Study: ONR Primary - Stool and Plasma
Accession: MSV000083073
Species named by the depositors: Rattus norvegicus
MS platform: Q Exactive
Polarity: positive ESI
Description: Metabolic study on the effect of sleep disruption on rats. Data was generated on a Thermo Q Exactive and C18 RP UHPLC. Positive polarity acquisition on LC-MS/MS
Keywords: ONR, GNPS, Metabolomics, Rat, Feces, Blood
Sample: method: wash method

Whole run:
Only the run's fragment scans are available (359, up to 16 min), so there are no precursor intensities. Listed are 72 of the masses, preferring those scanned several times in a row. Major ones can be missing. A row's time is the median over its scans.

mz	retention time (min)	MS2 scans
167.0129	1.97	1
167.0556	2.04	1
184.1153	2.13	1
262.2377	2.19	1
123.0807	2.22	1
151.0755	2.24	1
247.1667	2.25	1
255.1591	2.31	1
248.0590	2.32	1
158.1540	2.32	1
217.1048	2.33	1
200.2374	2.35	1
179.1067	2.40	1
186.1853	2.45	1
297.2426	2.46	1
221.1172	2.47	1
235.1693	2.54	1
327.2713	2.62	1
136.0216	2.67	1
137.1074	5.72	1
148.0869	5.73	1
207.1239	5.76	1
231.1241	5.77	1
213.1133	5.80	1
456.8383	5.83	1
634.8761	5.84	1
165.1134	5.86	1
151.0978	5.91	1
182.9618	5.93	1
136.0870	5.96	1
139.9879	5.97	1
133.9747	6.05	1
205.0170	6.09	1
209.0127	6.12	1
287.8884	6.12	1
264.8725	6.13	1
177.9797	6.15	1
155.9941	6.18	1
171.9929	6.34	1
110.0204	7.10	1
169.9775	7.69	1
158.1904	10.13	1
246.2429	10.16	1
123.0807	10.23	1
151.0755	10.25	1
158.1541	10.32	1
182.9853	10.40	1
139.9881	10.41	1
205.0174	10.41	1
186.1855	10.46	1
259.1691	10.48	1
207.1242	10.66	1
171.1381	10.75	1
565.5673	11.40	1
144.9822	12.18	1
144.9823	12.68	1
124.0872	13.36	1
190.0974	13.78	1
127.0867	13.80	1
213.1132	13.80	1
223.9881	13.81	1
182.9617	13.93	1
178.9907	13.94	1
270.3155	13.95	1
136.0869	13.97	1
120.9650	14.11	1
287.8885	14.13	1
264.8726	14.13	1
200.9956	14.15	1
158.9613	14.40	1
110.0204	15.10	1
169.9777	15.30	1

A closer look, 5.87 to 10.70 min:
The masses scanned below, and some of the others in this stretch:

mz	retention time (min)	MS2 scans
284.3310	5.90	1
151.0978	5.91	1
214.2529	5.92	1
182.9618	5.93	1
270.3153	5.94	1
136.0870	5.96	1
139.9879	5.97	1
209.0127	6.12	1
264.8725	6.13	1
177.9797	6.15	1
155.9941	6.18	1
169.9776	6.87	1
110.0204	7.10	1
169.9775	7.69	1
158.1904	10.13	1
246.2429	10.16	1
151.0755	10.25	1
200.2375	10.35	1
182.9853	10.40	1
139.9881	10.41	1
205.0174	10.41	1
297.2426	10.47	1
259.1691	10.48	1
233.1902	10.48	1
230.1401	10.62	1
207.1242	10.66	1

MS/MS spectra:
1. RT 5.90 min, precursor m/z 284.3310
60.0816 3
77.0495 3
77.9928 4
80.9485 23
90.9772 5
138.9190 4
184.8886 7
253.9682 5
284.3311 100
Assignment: Ion formula probably C19H42N+.

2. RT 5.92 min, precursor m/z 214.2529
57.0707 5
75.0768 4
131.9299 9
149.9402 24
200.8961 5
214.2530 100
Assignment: Ion formula probably C14H32N+.

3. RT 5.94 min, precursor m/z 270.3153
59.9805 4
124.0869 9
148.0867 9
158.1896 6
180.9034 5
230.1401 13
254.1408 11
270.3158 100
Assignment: Ion formula probably C18H40N+.

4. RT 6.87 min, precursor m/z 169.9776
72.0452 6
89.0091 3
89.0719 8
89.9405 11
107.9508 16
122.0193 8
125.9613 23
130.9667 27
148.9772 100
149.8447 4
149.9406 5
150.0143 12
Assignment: Likely inorganic or metal-containing ion. Confidence 0.80.

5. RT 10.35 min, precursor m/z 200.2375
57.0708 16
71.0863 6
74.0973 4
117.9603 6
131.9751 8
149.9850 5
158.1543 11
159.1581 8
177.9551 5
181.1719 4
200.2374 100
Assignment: The ion is C13H30N+.

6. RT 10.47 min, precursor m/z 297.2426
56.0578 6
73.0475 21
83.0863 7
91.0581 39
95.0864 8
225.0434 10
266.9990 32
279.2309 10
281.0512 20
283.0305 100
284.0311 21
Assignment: By mass alone: 95.0864 C7H11+, 83.0863 C6H11+.

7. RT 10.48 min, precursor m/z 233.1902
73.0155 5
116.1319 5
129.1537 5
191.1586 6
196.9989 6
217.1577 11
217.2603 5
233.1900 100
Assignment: The ion is C16H25O+. This scan alone may not settle the call.

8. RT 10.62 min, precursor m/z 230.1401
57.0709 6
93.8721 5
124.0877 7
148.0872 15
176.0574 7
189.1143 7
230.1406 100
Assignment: The ion is C12H16N5+. This scan alone may not settle the call. Confidence 0.98.
Fragment ions:
- 57.0709: C4H9+
- 124.0877: C6H10N3+
- 148.0872: C8H10N3+
- 189.1143: C10H13N4+
- 230.1406: C12H16N5+ precursor

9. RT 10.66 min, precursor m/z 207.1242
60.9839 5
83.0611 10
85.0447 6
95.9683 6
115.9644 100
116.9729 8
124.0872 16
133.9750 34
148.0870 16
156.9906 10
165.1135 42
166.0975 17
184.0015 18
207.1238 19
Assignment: The ion is C10H15N4O+. Another ion of the same compound would help confirm this. Some main peaks are unassigned, so the spectrum may be mixed.

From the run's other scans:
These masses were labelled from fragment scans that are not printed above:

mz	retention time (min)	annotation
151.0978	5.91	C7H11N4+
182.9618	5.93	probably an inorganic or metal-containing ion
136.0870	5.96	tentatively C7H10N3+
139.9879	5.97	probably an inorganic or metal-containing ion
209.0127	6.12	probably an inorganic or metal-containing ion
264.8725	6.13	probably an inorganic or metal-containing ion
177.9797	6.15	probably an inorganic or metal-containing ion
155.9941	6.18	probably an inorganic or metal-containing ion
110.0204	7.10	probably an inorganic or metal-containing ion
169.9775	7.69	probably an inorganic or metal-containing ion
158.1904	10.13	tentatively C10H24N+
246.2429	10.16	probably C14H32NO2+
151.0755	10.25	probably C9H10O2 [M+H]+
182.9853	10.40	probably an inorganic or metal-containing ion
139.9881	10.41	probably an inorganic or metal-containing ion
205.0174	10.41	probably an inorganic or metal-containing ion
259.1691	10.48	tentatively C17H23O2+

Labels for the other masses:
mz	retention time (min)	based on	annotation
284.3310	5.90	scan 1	tentatively C19H42N+
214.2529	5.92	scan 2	tentatively C14H32N+
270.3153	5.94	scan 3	tentatively C18H40N+
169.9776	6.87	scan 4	probably an inorganic or metal-containing ion
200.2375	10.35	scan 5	probably C13H30N+
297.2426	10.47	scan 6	unlabelled
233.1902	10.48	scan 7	probably C16H25O+
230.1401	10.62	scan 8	probably C12H16N5+
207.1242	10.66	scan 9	probably C10H15N4O+ (the spectrum may be mixed)